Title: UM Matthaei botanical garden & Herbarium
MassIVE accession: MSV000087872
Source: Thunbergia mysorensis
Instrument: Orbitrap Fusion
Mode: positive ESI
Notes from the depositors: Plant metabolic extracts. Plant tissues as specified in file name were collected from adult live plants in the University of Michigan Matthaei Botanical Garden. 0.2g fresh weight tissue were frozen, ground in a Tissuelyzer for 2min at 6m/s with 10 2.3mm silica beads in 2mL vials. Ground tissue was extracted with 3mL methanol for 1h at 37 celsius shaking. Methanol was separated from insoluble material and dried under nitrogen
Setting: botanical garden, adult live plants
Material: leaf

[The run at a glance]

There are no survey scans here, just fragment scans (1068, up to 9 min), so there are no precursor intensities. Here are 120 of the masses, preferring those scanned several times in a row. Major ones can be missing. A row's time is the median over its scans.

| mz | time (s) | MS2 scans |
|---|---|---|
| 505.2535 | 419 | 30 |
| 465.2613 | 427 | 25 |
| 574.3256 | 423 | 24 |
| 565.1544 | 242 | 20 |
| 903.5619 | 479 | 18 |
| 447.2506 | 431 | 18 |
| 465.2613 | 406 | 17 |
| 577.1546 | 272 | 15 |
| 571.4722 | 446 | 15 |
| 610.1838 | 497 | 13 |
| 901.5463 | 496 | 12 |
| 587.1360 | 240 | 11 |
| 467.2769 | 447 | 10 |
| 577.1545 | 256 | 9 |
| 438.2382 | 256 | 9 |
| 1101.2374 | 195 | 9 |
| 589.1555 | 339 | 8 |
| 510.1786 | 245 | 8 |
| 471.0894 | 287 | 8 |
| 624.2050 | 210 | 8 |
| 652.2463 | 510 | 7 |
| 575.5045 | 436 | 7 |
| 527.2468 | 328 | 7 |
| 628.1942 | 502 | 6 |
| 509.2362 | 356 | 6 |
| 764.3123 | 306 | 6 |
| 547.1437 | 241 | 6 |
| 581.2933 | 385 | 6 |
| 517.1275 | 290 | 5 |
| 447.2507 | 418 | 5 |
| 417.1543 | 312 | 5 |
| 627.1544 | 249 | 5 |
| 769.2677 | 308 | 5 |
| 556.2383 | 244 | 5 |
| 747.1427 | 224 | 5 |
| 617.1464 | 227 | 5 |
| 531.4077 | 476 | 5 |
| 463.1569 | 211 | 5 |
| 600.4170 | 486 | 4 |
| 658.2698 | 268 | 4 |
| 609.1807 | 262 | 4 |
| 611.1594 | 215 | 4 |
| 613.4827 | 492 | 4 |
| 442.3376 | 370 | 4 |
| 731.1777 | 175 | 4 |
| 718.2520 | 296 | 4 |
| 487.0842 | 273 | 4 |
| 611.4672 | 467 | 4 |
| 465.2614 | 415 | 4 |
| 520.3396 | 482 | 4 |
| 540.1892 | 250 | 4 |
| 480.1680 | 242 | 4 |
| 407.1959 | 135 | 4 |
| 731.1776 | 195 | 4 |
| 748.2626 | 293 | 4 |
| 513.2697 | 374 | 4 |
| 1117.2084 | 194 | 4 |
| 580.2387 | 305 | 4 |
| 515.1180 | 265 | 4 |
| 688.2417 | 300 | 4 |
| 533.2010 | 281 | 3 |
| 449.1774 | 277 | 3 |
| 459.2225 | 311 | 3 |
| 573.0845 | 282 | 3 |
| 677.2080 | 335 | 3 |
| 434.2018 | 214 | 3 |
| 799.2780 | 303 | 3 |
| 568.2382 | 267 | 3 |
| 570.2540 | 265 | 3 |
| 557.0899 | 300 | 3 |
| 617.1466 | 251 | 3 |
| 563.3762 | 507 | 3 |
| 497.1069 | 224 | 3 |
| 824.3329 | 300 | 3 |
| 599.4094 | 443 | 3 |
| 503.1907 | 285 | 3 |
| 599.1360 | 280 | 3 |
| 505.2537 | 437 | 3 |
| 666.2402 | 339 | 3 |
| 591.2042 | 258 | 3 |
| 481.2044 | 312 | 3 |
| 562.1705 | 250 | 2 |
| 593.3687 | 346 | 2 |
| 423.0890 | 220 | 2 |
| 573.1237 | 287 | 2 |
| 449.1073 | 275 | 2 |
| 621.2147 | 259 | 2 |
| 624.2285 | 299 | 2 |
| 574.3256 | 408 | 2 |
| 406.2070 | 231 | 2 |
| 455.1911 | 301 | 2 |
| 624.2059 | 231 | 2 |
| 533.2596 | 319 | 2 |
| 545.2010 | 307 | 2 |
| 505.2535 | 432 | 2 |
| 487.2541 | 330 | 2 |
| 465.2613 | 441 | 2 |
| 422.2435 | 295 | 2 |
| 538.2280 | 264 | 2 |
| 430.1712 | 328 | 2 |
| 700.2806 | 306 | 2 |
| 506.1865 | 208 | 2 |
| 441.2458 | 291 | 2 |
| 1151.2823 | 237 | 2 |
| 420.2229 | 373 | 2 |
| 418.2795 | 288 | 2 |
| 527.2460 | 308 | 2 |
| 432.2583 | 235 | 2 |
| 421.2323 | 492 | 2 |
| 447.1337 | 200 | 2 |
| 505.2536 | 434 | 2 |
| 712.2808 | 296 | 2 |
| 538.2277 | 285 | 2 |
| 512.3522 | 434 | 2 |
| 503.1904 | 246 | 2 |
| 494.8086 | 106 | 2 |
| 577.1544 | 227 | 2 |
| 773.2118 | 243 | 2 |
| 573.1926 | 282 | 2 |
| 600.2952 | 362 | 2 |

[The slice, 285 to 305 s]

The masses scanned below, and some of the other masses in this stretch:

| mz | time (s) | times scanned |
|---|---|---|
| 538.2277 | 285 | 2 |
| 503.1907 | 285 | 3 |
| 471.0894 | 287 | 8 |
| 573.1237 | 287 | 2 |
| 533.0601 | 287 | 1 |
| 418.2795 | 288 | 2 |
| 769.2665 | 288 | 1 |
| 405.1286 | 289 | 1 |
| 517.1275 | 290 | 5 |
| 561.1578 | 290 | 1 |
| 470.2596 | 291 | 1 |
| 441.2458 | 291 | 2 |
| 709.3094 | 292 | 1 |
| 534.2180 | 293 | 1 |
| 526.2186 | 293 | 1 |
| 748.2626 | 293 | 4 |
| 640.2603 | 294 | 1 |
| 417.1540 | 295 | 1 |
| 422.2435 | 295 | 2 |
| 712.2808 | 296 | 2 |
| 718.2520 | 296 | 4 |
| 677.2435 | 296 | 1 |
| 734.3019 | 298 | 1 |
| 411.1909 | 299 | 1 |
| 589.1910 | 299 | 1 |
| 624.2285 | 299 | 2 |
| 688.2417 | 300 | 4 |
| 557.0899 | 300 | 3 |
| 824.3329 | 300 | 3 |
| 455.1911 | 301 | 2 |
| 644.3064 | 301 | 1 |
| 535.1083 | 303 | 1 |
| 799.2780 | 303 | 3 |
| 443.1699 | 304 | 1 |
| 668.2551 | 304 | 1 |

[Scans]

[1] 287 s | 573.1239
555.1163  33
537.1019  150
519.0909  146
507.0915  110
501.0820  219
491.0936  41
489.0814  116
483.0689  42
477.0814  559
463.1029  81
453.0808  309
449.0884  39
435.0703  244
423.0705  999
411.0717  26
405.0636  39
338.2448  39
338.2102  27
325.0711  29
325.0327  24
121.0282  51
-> Ion C27H25O14+, likely [M+H]+ of C27H24O14; structure open. (p = 0.80).
Assigned peaks: 537.1019 C27H21O12+ loss of 2 H2O | 519.0909 C27H19O11+ loss of 3 H2O | 507.0915 C26H19O11+ | 501.0820 C27H17O10+ | 489.0814 C26H17O10+ | 477.0814 C25H17O10+ | 463.1029 C25H19O9+ | 453.0808 C23H17O10+ | 435.0703 C23H15O9+ | 423.0705 C22H15O9+ | 121.0282 C7H5O2+

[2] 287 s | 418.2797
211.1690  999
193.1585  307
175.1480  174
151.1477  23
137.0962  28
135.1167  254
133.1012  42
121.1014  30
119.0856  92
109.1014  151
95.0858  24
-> Composition C21H40NO7+; not identified further. (p = 0.94).
Assigned peaks: 211.1690 C13H23O2+ | 193.1585 C13H21O+ | 175.1480 C13H19+ | 135.1167 C10H15+ | 133.1012 C10H13+ | 119.0856 C9H11+ | 109.1014 C8H13+

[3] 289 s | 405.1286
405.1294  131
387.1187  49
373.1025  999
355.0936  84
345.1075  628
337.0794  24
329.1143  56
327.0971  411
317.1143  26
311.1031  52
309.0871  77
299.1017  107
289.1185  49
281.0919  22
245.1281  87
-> Ion C19H21N2O8+, likely [M+H]+ of C19H20N2O8; structure open. (p = 0.86).
Assigned peaks: 405.1294 C19H21N2O8+ precursor | 387.1187 C19H19N2O7+ loss of H2O | 373.1025 C18H17N2O7+ loss of CH4O | 355.0936 C18H15N2O6+ | 345.1075 C17H17N2O6+ loss of C2H4O2 | 329.1143 C17H17N2O5+ loss of C2H4O3 | 327.0971 C17H15N2O5+ loss of C2H6O3 | 311.1031 C17H15N2O4+ loss of C2H6O4 | 309.0871 C17H13N2O4+ | 299.1017 C16H15N2O4+ | 289.1185 C15H17N2O4+ | 245.1281 C14H17N2O2+

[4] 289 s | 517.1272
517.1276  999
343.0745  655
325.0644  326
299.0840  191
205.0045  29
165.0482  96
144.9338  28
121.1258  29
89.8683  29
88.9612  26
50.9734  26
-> Tentative formulas, best first: C24H25N2O9S+ 0.44. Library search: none.

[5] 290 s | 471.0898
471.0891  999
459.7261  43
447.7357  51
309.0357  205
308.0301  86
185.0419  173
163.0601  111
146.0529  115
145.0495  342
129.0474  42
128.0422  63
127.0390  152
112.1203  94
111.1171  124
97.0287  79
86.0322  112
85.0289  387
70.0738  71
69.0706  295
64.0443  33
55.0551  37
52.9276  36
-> Ion C21H20NaO11+, likely [M+Na]+ of C21H20O11; structure open. (p = 0.79).
Assigned peaks: 471.0891 C21H20NaO11+ precursor | 308.0301 C15H9NaO6+• | 185.0419 C6H10NaO5+ | 163.0601 C6H11O5+ | 145.0495 C6H9O4+ | 127.0390 C6H7O3+ | 97.0287 C5H5O2+ | 85.0289 C4H5O2+ | 69.0706 C5H9+ | 55.0551 C4H7+
Possible structures for C21H20O11 [M+Na]+ (probability): Cyanidin 3-Galactoside, [O-]c1cc(-c2[o+]c3cc(O)cc(O)c3cc2OC2OC(CO)C(O)C(O)C2O)ccc1O 0.23 | Kaempferol-3-O-glucoside, O=c1c(OC2OC(CO)C(O)C(O)C2O)c(-c2ccc(O)cc2)oc2cc(O)cc(O)c12 0.09 | O=C1c2c(O)cc(O)cc2OC2Oc3cc(OC4OC(CO)C(O)C(O)C4O)ccc3C12 0.05 | other 0.63

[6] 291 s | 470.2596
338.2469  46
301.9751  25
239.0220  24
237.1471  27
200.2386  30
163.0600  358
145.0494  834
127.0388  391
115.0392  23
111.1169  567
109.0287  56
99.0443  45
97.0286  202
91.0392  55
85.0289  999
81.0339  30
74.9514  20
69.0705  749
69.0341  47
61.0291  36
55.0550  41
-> Ion C20H40NO11+, likely [M+NH4]+ of C20H36O11; structure open. (p = 0.99). Likely class: Fatty Acyls.
Assigned peaks: 163.0600 C6H11O5+ | 145.0494 C6H9O4+ | 127.0388 C6H7O3+ | 111.1169 C8H15+ | 109.0287 C6H5O2+ | 99.0443 C5H7O2+ | 97.0286 C5H5O2+ | 91.0392 C3H7O3+ | 85.0289 C4H5O2+ | 69.0705 C5H9+ | 69.0341 C4H5O+ | 55.0550 C4H7+

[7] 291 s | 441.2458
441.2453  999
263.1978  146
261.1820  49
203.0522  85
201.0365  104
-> Ion C21H38NaO8+, likely [M+Na]+ of C21H38O8; structure open. (p = 0.99).
Assigned peaks: 441.2453 C21H38NaO8+ precursor | 263.1978 C15H28NaO2+ | 261.1820 C15H26NaO2+ | 203.0522 C6H12NaO6+ | 201.0365 C6H10NaO6+

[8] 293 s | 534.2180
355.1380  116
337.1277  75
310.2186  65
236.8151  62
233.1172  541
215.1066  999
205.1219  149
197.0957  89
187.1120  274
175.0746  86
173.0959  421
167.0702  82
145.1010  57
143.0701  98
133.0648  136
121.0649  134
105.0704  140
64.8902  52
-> Ion C23H36NO13+, likely [M+NH4]+ of C23H32O13; structure open. (p = 0.97).
Assigned peaks: 355.1380 C17H23O8+ | 337.1277 C17H21O7+ | 233.1172 C14H17O3+ | 215.1066 C14H15O2+ | 205.1219 C13H17O2+ | 197.0957 C14H13O+ | 187.1120 C13H15O+ | 175.0746 C11H11O2+ | 173.0959 C12H13O+ | 167.0702 C9H11O3+ | 145.1010 C11H13+ | 143.0701 C7H11O3+ | 133.0648 C9H9O+ | 121.0649 C8H9O+ | 105.0704 C8H9+

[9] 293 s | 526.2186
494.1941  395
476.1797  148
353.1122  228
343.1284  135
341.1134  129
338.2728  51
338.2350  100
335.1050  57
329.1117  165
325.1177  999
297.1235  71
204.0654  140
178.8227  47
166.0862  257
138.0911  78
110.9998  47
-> Ion C27H32N3O8+, likely [M+H]+ of C27H31N3O8; structure open. (p = 0.84).
Assigned peaks: 494.1941 C26H28N3O7+ loss of CH4O | 353.1122 C19H17N2O5+ | 343.1284 C18H19N2O5+ | 341.1134 C18H17N2O5+ | 329.1117 C14H19NO8+• | 325.1177 C18H17N2O4+ | 297.1235 C17H17N2O3+ | 204.0654 C11H10NO3+ | 166.0862 C9H12NO2+ | 138.0911 C8H12NO+

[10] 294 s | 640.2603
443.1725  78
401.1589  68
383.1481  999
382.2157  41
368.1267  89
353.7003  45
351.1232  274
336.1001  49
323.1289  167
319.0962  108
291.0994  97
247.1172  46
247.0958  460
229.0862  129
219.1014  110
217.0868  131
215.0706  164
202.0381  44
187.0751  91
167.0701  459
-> Ion C30H42NO14+, likely [M+NH4]+ of C30H38O14; structure open. (p = 0.95).
Assigned peaks: 401.1589 C22H25O7+ | 383.1481 C22H23O6+ | 382.2157 C27H28NO+ | 351.1232 C21H19O5+ | 323.1289 C20H19O4+ | 319.0962 C20H15O4+ | 247.1172 C11H19O6+ | 247.0958 C14H15O4+ | 229.0862 C14H13O3+ | 219.1014 C13H15O3+ | 217.0868 C13H13O3+ | 215.0706 C13H11O3+ | 187.0751 C12H11O2+ | 167.0701 C9H11O3+
Possible structures for C30H38O14 [M+NH4]+ (probability): COc1cc(C2OCC3C(c4cc(OC)c(OC5OC(COC(C)=O)C(O)C(O)C5O)c(OC)c4)OCC23)cc(OC)c1O 0.12 | other 0.88

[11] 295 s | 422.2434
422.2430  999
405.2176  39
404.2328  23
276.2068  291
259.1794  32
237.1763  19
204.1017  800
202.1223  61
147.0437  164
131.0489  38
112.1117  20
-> Ion C25H32N3O3+, likely [M+H]+ of C25H31N3O3; structure open. (p = 0.96).
Assigned peaks: 422.2430 C25H32N3O3+ precursor | 405.2176 C25H29N2O3+ loss of NH3 | 276.2068 C16H26N3O+ | 204.1017 C12H14NO2+ | 202.1223 C13H16NO+ | 147.0437 C9H7O2+ | 131.0489 C9H7O+

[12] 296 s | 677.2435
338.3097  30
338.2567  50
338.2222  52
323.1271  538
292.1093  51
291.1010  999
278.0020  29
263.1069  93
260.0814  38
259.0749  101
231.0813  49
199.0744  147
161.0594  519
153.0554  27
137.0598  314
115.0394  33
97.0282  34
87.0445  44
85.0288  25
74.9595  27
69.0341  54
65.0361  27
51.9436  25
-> Composition C33H41O15+; not identified further. (p = 0.96). Likely class: 2-arylbenzofuran flavonoids.
Assigned peaks: 323.1271 C20H19O4+ | 291.1010 C19H15O3+ | 263.1069 C18H15O2+ | 259.0749 C18H11O2+ | 231.0813 C17H11O+ | 161.0594 C10H9O2+ | 137.0598 C8H9O2+ | 87.0445 C4H7O2+ | 69.0341 C4H5O+

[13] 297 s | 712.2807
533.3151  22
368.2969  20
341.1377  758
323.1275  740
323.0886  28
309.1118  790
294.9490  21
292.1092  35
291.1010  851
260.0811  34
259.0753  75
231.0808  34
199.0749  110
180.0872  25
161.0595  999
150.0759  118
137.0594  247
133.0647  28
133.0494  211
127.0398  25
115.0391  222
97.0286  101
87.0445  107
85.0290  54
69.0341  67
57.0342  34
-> Ion C33H46NO16+, likely [M+NH4]+ of C33H42O16; structure open. (p = 0.98). Likely class: 2-arylbenzofuran flavonoids.
Assigned peaks: 341.1377 C20H21O5+ | 323.1275 C20H19O4+ | 309.1118 C19H17O4+ | 291.1010 C19H15O3+ | 259.0753 C18H11O2+ | 199.0749 C13H11O2+ | 161.0595 C10H9O2+ | 150.0759 C5H12NO4+ | 137.0594 C8H9O2+ | 133.0494 C5H9O4+ | 115.0391 C5H7O3+ | 97.0286 C5H5O2+ | 87.0445 C4H7O2+ | 85.0290 C4H5O2+ | 69.0341 C4H5O+

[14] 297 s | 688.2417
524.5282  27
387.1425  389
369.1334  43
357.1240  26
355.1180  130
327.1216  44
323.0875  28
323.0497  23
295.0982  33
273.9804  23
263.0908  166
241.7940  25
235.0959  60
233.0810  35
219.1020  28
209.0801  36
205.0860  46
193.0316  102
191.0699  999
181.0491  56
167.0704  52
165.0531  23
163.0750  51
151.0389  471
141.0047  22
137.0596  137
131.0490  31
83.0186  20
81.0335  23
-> Tentative composition C34H42NO12S+. (p = 0.53).
Assigned peaks: 387.1425 C25H23O2S+ | 369.1334 C21H21O6+ | 355.1180 C20H19O6+ | 263.0908 C14H15O5+ | 235.0959 C13H15O4+ | 205.0860 C12H13O3+ | 193.0316 C10H9O2S+ | 191.0699 C11H11O3+ | 181.0491 C9H9O4+ | 167.0704 C9H11O3+ | 163.0750 C10H11O2+ | 151.0389 C8H7O3+ | 137.0596 C8H9O2+

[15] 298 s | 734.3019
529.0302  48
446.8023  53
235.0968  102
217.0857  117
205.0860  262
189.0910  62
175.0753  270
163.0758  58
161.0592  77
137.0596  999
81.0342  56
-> Ion C36H48NO15+, likely [M+NH4]+ of C36H44O15; structure open. (p = 0.98).
Assigned peaks: 235.0968 C13H15O4+ | 217.0857 C13H13O3+ | 205.0860 C12H13O3+ | 189.0910 C12H13O2+ | 175.0753 C11H11O2+ | 163.0758 C10H11O2+ | 161.0592 C10H9O2+ | 137.0596 C8H9O2+ | 81.0342 C5H5O+

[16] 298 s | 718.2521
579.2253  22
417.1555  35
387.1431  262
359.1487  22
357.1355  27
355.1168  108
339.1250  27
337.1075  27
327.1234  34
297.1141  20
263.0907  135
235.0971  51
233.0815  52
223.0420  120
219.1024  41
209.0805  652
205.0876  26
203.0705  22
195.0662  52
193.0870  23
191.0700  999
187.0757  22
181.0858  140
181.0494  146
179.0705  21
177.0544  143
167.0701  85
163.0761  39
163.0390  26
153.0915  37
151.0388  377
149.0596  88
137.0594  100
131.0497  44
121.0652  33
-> Tentative formulas, best first: C29H45NNaO18+ 0.61. The first would be C29H45NO18 as [M+Na]+. If C29H45NNaO18+: fragments: 387.1431 C21H23O7+, 355.1168 C20H19O6+, 263.0907 C14H15O5+, 235.0971 C13H15O4+, 233.0815 C13H13O4+, 223.0420 C5H12NaO8+, 219.1024 C13H15O3+, 209.0805 C11H13O4+, 195.0662 C10H11O4+, 191.0700 C11H11O3+, 181.0858 C10H13O3+, 181.0494 C9H9O4+, 177.0544 C10H9O3+, 167.0701 C9H11O3+, 151.0388 C8H7O3+, 149.0596 C9H9O2+, 137.0594 C8H9O2+, 131.0497 C9H7O+. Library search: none.

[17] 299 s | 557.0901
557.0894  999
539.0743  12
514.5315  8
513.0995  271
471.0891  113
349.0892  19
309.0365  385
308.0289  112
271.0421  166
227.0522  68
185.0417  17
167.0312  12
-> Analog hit: Quercetin 3-O-malonylglucoside | O=C(O)CC(=O)OCC1OC(Oc2c(-c3ccc(O)c(O)c3)oc3cc(O)cc(O)c3c2=O)C(O)C(O)C1O | [M+Na]+ | delta -15.9949 | -O. Formula C24H22O14, [M+Na]+. Treat the relationship as a lead only.
Assigned peaks: 557.0894 C24H22NaO14+ precursor | 513.0995 C23H22NaO12+ loss of CO2 | 471.0891 C21H20NaO11+ loss of C3H2O3 | 309.0365 C15H10NaO6+ | 308.0289 C15H9NaO6+• | 271.0421 C9H12NaO8+ | 227.0522 C8H12NaO6+ | 185.0417 C6H10NaO5+ | 167.0312 C6H8NaO4+

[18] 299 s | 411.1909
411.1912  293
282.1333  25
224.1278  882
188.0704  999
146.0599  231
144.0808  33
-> Ion C23H27N2O5+, likely [M+H]+ of C23H26N2O5; structure open. (p = 0.76).
Assigned peaks: 411.1912 C23H27N2O5+ precursor | 224.1278 C12H18NO3+ | 188.0704 C11H10NO2+ | 146.0599 C9H8NO+

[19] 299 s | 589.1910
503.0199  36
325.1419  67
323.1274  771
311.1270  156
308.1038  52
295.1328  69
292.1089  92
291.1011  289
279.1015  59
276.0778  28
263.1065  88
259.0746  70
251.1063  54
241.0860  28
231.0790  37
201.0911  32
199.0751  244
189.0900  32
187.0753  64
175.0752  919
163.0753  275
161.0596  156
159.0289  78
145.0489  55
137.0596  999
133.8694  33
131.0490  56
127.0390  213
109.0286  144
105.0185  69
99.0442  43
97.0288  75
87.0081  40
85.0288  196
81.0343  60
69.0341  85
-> Composition C29H33O13+; not identified further. (p = 0.99).
Assigned peaks: 323.1274 C20H19O4+ | 311.1270 C19H19O4+ | 295.1328 C19H19O3+ | 291.1011 C19H15O3+ | 279.1015 C18H15O3+ | 263.1065 C18H15O2+ | 259.0746 C18H11O2+ | 251.1063 C17H15O2+ | 199.0751 C13H11O2+ | 187.0753 C12H11O2+ | 175.0752 C11H11O2+ | 163.0753 C10H11O2+ | 161.0596 C10H9O2+ | 159.0289 C6H7O5+ | 145.0489 C6H9O4+ | 137.0596 C8H9O2+ | 131.0490 C9H7O+ | 127.0390 C6H7O3+ | 109.0286 C6H5O2+ | 105.0185 C3H5O4+ | 99.0442 C5H7O2+ | 97.0288 C5H5O2+ | 87.0081 C3H3O3+ | 85.0288 C4H5O2+ | 81.0343 C5H5O+ | 69.0341 C4H5O+

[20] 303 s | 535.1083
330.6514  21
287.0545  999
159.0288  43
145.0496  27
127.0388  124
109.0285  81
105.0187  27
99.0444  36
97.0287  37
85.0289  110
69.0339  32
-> Appears at about the same time as scan 17, and the two masses fit one molecule, C24H22O14, as [M+Na]+ there and [M+H]+ here. Likely UNII-Y21Y84KXUM, O=C(O)CC(=O)OCC1OC(Oc2c(-c3ccc(O)cc3)oc3cc(O)cc(O)c3c2=O)C(O)C(O)C1O or a close isomer (C24H22O14, [M+H]+). (p = 0.75). Likely class: Flavonoids.
Assigned peaks: 287.0545 C15H11O6+ | 159.0288 C6H7O5+ | 127.0388 C6H7O3+ | 109.0285 C6H5O2+ | 85.0289 C4H5O2+

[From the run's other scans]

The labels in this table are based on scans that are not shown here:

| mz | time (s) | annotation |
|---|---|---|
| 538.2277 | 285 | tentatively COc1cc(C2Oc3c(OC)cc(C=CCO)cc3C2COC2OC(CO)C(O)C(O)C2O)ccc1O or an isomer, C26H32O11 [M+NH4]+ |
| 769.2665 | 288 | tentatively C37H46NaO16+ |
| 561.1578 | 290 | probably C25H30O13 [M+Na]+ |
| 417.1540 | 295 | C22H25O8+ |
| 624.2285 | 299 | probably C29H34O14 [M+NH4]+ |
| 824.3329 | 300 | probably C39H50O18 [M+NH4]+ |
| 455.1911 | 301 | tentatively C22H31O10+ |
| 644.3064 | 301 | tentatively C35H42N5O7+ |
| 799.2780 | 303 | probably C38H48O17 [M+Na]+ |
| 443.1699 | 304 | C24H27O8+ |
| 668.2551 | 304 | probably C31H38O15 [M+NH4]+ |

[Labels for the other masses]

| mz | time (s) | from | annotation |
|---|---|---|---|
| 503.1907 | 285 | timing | probably [M+H-H2O]+ of the molecule that gives 538.2277 (C26H32O11) |
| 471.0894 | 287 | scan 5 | probably C21H20O11 [M+Na]+ |
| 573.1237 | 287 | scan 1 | probably C27H24O14 [M+H]+ |
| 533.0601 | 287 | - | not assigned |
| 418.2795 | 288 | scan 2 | C21H40NO7+ |
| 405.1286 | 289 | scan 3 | probably C19H20N2O8 [M+H]+ |
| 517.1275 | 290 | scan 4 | not assigned |
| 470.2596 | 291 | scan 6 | probably C20H36O11 [M+NH4]+ |
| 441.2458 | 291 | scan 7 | probably C21H38O8 [M+Na]+ |
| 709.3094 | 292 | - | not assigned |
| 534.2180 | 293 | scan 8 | probably C23H32O13 [M+NH4]+ |
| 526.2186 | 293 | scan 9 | probably C27H31N3O8 [M+H]+ |
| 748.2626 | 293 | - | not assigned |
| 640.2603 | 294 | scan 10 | probably C30H38O14 [M+NH4]+ |
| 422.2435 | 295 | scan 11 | probably C25H31N3O3 [M+H]+ |
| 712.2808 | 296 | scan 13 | probably C33H42O16 [M+NH4]+ |
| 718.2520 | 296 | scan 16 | not assigned |
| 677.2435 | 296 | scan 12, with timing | probably [M+H-H2O]+ of the molecule that gives 712.2808 (C33H42O16) |
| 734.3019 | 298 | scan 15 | probably C36H44O15 [M+NH4]+ |
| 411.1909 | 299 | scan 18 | probably C23H26N2O5 [M+H]+ |
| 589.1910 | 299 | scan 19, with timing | probably [M+H-H2O]+ of the molecule that gives 624.2285 (C29H34O14) |
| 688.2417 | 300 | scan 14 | tentatively C34H42NO12S+ |
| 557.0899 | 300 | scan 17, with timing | probably [M+Na]+ of the molecule that gives 535.1083 (likely UNII-Y21Y84KXUM or an isomer) |
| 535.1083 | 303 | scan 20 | likely UNII-Y21Y84KXUM or an isomer, C24H22O14 [M+H]+ |

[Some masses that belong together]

- At 285 s, 2 masses probably come from one molecule, tentatively COc1cc(C2Oc3c(OC)cc(C=CCO)cc3C2COC2OC(CO)C(O)C(O)C2O)ccc1O or an isomer (C26H32O11): 538.2277 [M+NH4]+ and 503.1907 [M+H-H2O]+.
- At 296 s, 2 masses probably come from one molecule, C33H42O16: 712.2808 [M+NH4]+ and 677.2435 [M+H-H2O]+.
- At 299 s, 2 masses probably come from one molecule, C29H34O14: 624.2285 [M+NH4]+ and 589.1910 [M+H-H2O]+.
- At 303 s, 2 masses probably come from one molecule, likely UNII-Y21Y84KXUM or an isomer (C24H22O14): 535.1083 [M+H]+ and 557.0899 [M+Na]+.